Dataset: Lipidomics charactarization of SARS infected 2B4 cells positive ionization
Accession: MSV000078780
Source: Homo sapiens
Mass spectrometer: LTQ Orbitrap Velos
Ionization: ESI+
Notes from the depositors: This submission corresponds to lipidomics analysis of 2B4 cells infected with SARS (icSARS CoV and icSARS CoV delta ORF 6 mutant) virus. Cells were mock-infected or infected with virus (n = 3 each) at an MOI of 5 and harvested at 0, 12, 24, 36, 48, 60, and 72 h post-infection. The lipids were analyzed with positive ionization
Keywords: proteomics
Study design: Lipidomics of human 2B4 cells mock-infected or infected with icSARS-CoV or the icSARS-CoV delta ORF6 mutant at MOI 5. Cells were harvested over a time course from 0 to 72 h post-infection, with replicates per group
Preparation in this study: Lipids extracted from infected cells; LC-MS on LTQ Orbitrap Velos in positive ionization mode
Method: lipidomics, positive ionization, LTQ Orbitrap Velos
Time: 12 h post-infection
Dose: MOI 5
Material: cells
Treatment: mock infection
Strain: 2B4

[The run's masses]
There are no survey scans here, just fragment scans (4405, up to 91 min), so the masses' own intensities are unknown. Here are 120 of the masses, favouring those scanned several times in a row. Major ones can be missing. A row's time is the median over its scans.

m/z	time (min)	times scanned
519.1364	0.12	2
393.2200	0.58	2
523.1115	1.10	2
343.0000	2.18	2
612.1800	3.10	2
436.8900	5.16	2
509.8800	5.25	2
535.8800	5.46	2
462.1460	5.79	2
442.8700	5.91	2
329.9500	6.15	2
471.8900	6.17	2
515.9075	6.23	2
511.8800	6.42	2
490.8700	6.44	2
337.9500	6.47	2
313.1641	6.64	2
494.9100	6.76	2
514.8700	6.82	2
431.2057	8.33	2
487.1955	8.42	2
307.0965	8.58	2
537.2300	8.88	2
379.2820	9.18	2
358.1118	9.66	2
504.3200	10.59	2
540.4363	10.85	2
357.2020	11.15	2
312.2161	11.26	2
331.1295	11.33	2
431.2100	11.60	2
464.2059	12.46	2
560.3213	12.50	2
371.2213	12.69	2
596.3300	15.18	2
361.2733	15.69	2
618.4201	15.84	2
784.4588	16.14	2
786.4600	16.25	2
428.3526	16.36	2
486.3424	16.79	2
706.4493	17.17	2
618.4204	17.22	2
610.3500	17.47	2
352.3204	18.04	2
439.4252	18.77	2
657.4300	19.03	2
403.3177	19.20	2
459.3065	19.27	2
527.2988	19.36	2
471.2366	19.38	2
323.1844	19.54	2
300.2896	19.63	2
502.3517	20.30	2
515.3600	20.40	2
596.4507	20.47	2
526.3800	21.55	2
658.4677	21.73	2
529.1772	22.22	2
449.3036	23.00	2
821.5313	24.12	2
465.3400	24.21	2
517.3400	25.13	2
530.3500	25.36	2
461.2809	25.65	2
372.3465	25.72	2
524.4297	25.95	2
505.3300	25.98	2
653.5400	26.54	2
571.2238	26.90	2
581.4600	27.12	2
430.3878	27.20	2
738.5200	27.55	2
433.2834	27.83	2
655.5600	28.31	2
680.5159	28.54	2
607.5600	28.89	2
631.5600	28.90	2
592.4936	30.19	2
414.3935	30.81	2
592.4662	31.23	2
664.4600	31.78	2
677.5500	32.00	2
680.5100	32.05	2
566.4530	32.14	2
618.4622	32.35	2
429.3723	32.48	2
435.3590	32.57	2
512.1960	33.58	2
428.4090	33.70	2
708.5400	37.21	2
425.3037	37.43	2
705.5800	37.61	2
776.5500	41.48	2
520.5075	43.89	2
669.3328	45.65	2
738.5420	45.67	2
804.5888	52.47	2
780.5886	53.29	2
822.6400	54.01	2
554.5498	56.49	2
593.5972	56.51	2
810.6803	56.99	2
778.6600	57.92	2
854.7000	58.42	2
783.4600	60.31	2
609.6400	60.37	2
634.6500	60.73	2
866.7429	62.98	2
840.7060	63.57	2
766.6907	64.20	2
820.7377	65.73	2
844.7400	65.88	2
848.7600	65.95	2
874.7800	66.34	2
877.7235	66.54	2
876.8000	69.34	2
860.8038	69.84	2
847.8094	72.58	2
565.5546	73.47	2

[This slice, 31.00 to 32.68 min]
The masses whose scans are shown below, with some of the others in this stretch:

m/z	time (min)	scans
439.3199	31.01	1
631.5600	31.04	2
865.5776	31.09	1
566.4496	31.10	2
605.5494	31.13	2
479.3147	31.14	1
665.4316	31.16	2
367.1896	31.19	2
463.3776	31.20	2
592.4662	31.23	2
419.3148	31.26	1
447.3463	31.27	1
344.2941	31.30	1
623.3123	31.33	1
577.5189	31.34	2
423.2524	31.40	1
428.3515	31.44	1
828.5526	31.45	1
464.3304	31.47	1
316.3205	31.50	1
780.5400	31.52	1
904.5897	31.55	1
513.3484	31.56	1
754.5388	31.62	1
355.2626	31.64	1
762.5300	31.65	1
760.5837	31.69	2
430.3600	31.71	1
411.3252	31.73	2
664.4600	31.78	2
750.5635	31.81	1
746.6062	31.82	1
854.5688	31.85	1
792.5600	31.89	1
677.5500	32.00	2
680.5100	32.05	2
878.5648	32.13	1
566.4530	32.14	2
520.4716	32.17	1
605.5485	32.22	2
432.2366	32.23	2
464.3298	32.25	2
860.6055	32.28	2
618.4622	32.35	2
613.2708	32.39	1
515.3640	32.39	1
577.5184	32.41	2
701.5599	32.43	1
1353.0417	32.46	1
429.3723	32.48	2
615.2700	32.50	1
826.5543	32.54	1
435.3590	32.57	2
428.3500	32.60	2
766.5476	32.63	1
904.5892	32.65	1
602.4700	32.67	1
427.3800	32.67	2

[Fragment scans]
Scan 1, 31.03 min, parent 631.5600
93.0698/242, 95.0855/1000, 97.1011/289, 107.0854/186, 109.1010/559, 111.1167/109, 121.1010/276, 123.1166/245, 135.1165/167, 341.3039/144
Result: Fragments with one fitting formula: 135.1165 C10H15+, 123.1166 C9H15+, 121.1010 C9H13+, 111.1167 C8H15+, 109.1010 C8H13+, 107.0854 C8H11+, 97.1011 C7H13+, 95.0855 C7H11+, 93.0698 C7H9+. Candidate ion formulas, none certain: C36H75N2O6+, score 0.45.

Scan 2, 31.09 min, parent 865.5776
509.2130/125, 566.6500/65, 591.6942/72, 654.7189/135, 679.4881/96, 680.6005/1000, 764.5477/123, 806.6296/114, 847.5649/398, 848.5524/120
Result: Composition C45H86O13P+; not identified further. This ion alone may not settle the call.

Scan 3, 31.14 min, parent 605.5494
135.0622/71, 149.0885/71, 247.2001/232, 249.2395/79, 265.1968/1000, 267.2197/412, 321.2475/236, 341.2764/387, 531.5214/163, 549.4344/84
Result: Tentative composition C39H73O4+. A better scan would help confirm this.

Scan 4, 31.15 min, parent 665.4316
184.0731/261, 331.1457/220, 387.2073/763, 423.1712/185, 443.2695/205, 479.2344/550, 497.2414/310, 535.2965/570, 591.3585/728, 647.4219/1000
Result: Precursor loses H2O to 647.4219. Candidate ion formulas, none certain: C43H57N2O4+, score 0.20.

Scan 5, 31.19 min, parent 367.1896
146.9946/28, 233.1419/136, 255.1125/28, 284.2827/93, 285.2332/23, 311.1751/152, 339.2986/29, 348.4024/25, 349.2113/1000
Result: Composition C23H27O4+; not identified further. A better scan would help confirm this. Much of the strong signal is not assigned to this ion.

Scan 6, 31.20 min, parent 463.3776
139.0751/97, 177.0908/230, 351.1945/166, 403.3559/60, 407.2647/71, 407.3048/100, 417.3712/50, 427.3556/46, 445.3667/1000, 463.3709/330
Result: Likely formula C29H50O4 ([M+H]+, ion C29H51O4+). (p = 0.85).
Peak formulas, by exact mass:
445.3667: C29H49O3+ loss of H2O
427.3556: C29H47O2+ loss of 2 H2O
417.3712: C28H49O2+ loss of CH2O2
403.3559: C27H47O2+ loss of C2H4O2
177.0908: C11H13O2+
139.0751: C8H11O2+
Structure candidates for C29H50O4 [M+H]+, most likely first:
CC1=C(C)C(=O)C2(CCC(C)(O)CCCC(C)CCCC(C)CCCC(C)C)OC2(C)C1=O, p=0.12
Alpha-Tocospiro A, CC(=O)C1(O)C(C)=C(C)C(=O)C12CCC(C)(CCCC(C)CCCC(C)CCCC(C)C)O2, p=0.11
CC1=C(CCC(C)(O)CCCC(C)CCCC(C)CCCC(C)C)C(=O)C2(C)OC2(C)C1=O, p=0.11
CC(=O)C12OC(C)(CCCC(C)CCCC(C)CCCC(C)C)CCC1(O)C(=O)C(C)=C2C, p=0.05
CC1=C2CCC(C)(CCCC(C)CCCC(C)CCCC(C)C)OC23OC3(C)C(C)(O)C1=O, p=0.03
not listed, p=0.58

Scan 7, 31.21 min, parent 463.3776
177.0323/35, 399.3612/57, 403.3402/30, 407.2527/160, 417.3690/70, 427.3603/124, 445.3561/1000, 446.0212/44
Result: Composition C29H51O4+; not identified further. A better scan would help confirm this. Much of the strong signal is not assigned to this ion.

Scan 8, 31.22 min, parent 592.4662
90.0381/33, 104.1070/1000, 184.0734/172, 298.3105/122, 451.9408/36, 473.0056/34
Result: Likely formula C32H66NO6P ([M+H]+, ion C32H67NO6P+). (p = 0.97).
Peak formulas, by exact mass:
298.3105: C19H40NO+
184.0734: C5H15NO4P+
104.1070: C5H14NO+

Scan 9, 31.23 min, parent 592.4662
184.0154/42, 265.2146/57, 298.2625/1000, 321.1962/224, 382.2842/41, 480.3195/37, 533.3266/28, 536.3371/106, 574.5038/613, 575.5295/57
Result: Composition C32H67NO6P+; not identified further. A better scan would help confirm this.

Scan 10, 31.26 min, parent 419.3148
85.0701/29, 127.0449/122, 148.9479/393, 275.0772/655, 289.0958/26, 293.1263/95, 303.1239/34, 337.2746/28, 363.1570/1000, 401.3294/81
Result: Composition C26H43O4+; not identified further. A better scan would help confirm this. Much of the strong signal is not assigned to this ion.

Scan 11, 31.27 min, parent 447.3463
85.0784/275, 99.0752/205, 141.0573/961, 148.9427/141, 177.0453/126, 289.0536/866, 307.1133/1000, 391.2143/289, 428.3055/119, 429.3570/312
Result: Tentative composition C28H47O4+. A better scan would help confirm this. Much of the strong signal is not assigned to this ion.

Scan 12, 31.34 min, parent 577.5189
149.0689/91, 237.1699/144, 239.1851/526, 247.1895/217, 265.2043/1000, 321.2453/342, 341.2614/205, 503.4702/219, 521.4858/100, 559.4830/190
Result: Composition C37H69O4+; not identified further. A better scan would help confirm this. Much of the strong signal is not assigned to this ion.

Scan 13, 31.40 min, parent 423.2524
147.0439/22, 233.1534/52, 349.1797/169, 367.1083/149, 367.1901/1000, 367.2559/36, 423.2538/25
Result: Precursor loses C4H8 to 367.1901. Candidate ion formulas, none certain: C27H35O4+, score 0.80. If C27H35O4+: fragment formulas: 367.1901 C23H27O4+, 349.1797 C23H25O3+, 233.1534 C15H21O2+.

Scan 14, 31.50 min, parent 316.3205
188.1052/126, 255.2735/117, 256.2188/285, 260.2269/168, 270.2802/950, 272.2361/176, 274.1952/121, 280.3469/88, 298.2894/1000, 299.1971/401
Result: Tentative composition C19H42NO2+.

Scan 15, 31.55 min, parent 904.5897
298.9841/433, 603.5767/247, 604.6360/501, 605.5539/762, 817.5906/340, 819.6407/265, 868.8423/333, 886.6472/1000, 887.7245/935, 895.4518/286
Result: Tentative composition C47H87NO13P+.

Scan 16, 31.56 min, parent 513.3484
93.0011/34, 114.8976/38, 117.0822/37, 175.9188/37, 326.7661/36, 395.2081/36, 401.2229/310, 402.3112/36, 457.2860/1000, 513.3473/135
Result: Tentative composition C32H50O3P+. (p = 0.71).
Peak formulas, by exact mass:
513.3473: precursor
457.2860: C28H42O3P+ loss of C4H8
401.2229: C24H34O3P+
Structure candidates for C32H49O3P [M+H]+, most likely first:
CC(C)COp1oc2c(CC(C)C)cc(CC(C)C)cc2c2cc(CC(C)C)cc(CC(C)C)c2o1, p=0.17
CC(C)COp1oc2c(C(C)(C)C)cc(C(C)(C)C)cc2c2cc(C(C)(C)C)cc(C(C)(C)C)c2o1, p=0.04
not listed, p=0.79

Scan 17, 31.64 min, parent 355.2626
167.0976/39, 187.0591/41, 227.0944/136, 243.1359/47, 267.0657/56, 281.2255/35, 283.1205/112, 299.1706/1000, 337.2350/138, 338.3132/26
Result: Tentative composition C24H35O2+. A better scan would help confirm this. Much of the strong signal is not assigned to this ion.

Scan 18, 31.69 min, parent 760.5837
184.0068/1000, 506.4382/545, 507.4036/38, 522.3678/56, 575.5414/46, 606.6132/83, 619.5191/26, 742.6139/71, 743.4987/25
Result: Composition C42H83NO8P+; not identified further. A better scan would help confirm this. (p = 0.96)

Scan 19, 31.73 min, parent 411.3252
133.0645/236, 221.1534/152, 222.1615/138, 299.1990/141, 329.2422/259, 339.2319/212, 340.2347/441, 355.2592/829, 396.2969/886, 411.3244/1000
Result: Tentative composition C28H43O2+.

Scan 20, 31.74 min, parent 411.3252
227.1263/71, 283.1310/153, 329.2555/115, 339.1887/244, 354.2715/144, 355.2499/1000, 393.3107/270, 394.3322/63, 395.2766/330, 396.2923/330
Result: Tentative composition C28H43O2+. A better scan would help confirm this. Much of the strong signal is not assigned to this ion.

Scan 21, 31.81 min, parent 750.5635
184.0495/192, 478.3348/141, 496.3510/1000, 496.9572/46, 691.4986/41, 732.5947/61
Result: Tentative composition C40H81NO9P+. A better scan would help confirm this. (p = 0.70)

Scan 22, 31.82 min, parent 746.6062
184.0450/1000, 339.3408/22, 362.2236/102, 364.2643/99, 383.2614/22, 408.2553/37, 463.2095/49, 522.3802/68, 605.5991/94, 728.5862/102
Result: Tentative composition C42H85NO7P+.

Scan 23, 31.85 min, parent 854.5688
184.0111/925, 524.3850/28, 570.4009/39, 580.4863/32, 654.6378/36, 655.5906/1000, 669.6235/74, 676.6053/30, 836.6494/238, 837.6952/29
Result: Tentative composition C50H81NO8P+. A better scan would help confirm this. Much of the strong signal is not assigned to this ion.

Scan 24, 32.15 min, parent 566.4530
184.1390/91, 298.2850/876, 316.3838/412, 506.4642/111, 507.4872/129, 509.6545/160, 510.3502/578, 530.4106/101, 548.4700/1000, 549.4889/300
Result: Tentative composition C30H65NO6P+. A better scan would help confirm this.

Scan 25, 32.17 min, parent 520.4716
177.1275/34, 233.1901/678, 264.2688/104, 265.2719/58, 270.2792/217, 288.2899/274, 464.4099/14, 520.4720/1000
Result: Formula only (level 4): C33H61NO3, [M+H]+.
Peak formulas, by exact mass:
520.4720: precursor
288.2899: C17H38NO2+
270.2792: C17H36NO+
264.2688: C18H34N+
233.1901: C16H25O+
177.1275: C12H17O+

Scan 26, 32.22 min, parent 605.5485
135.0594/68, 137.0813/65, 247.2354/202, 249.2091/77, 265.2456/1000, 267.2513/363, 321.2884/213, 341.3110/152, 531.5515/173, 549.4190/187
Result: Composition C39H73O4+; not identified further. A better scan would help confirm this. Much of the strong signal is not assigned to this ion.

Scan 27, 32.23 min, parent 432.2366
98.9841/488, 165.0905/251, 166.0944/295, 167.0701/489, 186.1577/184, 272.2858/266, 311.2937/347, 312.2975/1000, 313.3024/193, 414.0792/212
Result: Tentative composition C24H34NO6+. A better scan would help confirm this. Much of the strong signal is not assigned to this ion.

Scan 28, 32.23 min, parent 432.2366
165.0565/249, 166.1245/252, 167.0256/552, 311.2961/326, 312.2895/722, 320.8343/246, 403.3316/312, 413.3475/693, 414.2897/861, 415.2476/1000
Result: Tentative composition C24H34NO6+. A better scan would help confirm this. Much of the strong signal is not assigned to this ion.

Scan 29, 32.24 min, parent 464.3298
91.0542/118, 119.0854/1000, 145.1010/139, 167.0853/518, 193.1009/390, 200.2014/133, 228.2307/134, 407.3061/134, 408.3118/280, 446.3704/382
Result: Fragments with one fitting formula: 145.1010 C11H13+, 119.0854 C9H11+, 91.0542 C7H7+.

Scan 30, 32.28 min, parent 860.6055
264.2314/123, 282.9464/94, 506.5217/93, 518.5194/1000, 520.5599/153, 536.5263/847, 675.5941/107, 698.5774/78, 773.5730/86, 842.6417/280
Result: Composition C46H86NO13+; not identified further. A better scan would help confirm this.

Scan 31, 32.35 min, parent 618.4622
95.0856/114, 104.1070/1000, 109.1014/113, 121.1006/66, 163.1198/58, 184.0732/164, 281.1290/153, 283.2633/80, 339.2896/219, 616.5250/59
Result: Fragments with one fitting formula: 121.1006 C9H13+, 109.1014 C8H13+, 104.1070 C5H14NO+, 95.0856 C7H11+. Often a marker: 104.1070 (choline); isomers are possible.

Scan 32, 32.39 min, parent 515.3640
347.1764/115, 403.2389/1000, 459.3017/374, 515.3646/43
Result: Tentatively Irgafos 38, CCOP(Oc1c(C)cc(C(C)(C)C)cc1C(C)(C)C)Oc1c(C)cc(C(C)(C)C)cc1C(C)(C)C or a related isomer (C32H51O3P, [M+H]+). (p = 0.52). Likely class: Benzene and substituted derivatives.
Peak formulas, by exact mass:
515.3646: precursor
459.3017: C28H44O3P+ loss of C4H8
403.2389: C24H36O3P+
347.1764: C20H28O3P+
Structure candidates for C32H51O3P [M+H]+, most likely first:
Irgafos 38, CCOP(Oc1c(C)cc(C(C)(C)C)cc1C(C)(C)C)Oc1c(C)cc(C(C)(C)C)cc1C(C)(C)C, p=0.21
CCCCOP(Oc1ccc(C(C)(C)C)cc1C(C)(C)C)Oc1ccc(C(C)(C)C)cc1C(C)(C)C (in silico), p=0.07
tert-butyl bis(2,4-ditert-butylphenyl) phosphite, CC(C)(C)OP(Oc1ccc(C(C)(C)C)cc1C(C)(C)C)Oc1ccc(C(C)(C)C)cc1C(C)(C)C, p=0.07
not listed, p=0.65

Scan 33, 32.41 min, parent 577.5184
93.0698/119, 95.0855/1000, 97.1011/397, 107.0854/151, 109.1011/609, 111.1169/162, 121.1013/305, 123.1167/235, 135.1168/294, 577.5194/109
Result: Likely formula C37H70O5 ([M+H-H2O]+, ion C37H69O4+). (p = 0.92).
Peak formulas, by exact mass:
577.5194: precursor
135.1168: C10H15+
123.1167: C9H15+
121.1013: C9H13+
111.1169: C8H15+
109.1011: C8H13+
107.0854: C8H11+
97.1011: C7H13+
95.0855: C7H11+
93.0698: C7H9+

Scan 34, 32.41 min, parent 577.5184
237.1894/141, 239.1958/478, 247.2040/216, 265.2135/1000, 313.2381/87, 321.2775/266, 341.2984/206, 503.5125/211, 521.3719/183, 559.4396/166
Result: Tentative composition C37H69O4+. Much of the strong signal is not assigned to this ion.

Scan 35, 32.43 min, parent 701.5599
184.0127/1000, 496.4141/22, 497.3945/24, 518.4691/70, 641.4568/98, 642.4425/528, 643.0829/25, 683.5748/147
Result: Likely formula C39H77N2O6P ([M+H]+, ion C39H78N2O6P+). A better scan would help confirm this. (p = 0.71).
Peak formulas, by exact mass:
518.4691: C30H65NO3P+

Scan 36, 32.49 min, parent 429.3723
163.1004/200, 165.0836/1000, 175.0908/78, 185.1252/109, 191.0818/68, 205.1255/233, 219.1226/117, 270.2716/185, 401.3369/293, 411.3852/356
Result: Tentative composition C29H49O2+. Much of the strong signal is not assigned to this ion.

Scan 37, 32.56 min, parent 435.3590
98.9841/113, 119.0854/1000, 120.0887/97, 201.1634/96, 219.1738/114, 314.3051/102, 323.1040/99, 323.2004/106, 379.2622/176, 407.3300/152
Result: Fragments with one fitting formula: 119.0854 C9H11+. Candidate ion formulas, none certain: C24H52O4P+, score 0.21.

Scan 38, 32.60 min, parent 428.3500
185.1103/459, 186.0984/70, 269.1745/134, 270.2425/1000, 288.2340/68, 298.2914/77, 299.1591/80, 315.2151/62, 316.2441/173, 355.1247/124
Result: Tentative composition C28H46NO2+. A better scan would help confirm this. (p = 0.79).
Peak formulas, by exact mass:
270.2425: C16H32NO2+

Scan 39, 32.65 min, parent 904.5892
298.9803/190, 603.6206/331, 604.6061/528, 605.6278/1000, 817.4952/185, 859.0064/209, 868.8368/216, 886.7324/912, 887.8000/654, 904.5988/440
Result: Tentative composition C47H87NO13P+.

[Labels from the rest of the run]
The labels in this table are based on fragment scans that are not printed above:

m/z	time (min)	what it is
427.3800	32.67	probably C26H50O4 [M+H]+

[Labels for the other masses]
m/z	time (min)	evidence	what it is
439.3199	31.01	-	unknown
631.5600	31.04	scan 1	unknown
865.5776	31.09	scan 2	probably C45H86O13P+
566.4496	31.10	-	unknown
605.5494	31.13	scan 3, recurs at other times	tentatively C39H73O4+ (perhaps background, or a peak's tail)
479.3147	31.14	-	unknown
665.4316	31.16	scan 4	unknown
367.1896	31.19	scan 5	probably C23H27O4+ (the spectrum may be mixed)
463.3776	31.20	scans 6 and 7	probably C29H50O4 [M+H]+
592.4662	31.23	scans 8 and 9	probably C32H66NO6P [M+H]+
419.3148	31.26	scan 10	probably C26H43O4+ (the spectrum may be mixed)
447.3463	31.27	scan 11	tentatively C28H47O4+ (the spectrum may be mixed)
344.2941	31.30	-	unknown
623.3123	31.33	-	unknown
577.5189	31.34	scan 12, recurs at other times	probably C37H69O4+ (the spectrum may be mixed) (perhaps background, or a peak's tail)
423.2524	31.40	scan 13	unknown
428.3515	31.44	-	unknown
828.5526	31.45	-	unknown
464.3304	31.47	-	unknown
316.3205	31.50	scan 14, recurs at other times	tentatively C19H42NO2+ (perhaps background, or a peak's tail)
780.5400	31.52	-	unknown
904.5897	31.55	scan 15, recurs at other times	tentatively C47H87NO13P+ (perhaps background, or a peak's tail)
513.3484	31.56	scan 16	tentatively C32H50O3P+
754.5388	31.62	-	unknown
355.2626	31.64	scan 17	tentatively C24H35O2+ (the spectrum may be mixed)
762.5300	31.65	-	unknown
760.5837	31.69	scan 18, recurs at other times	probably C42H83NO8P+ (perhaps background, or a peak's tail)
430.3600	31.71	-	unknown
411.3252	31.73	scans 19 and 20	tentatively C28H43O2+
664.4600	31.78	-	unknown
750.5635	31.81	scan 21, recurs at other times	tentatively C40H81NO9P+ (perhaps background, or a peak's tail)
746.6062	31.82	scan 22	tentatively C42H85NO7P+
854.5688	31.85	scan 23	tentatively C50H81NO8P+ (the spectrum may be mixed)
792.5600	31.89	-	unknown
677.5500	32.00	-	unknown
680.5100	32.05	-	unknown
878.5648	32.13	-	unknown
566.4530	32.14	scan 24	tentatively C30H65NO6P+
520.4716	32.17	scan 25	probably C33H61NO3 [M+H]+
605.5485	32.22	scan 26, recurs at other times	probably C39H73O4+ (the spectrum may be mixed) (perhaps background, or a peak's tail)
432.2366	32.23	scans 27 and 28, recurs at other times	tentatively C24H34NO6+ (the spectrum may be mixed) (perhaps background, or a peak's tail)
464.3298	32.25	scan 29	unknown
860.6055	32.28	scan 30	probably C46H86NO13+
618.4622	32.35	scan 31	unknown
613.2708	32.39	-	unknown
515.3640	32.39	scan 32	tentatively Irgafos 38 or an isomer, C32H51O3P [M+H]+, usually a lab contaminant
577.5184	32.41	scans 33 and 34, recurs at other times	probably C37H70O5 [M+H-H2O]+ (perhaps background, or a peak's tail)
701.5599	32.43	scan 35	probably C39H77N2O6P [M+H]+
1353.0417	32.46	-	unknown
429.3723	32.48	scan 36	tentatively C29H49O2+ (the spectrum may be mixed)
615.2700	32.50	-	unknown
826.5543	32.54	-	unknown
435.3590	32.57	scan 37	unknown
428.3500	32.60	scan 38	tentatively C28H46NO2+
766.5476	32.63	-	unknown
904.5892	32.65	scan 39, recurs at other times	tentatively C47H87NO13P+ (perhaps background, or a peak's tail)
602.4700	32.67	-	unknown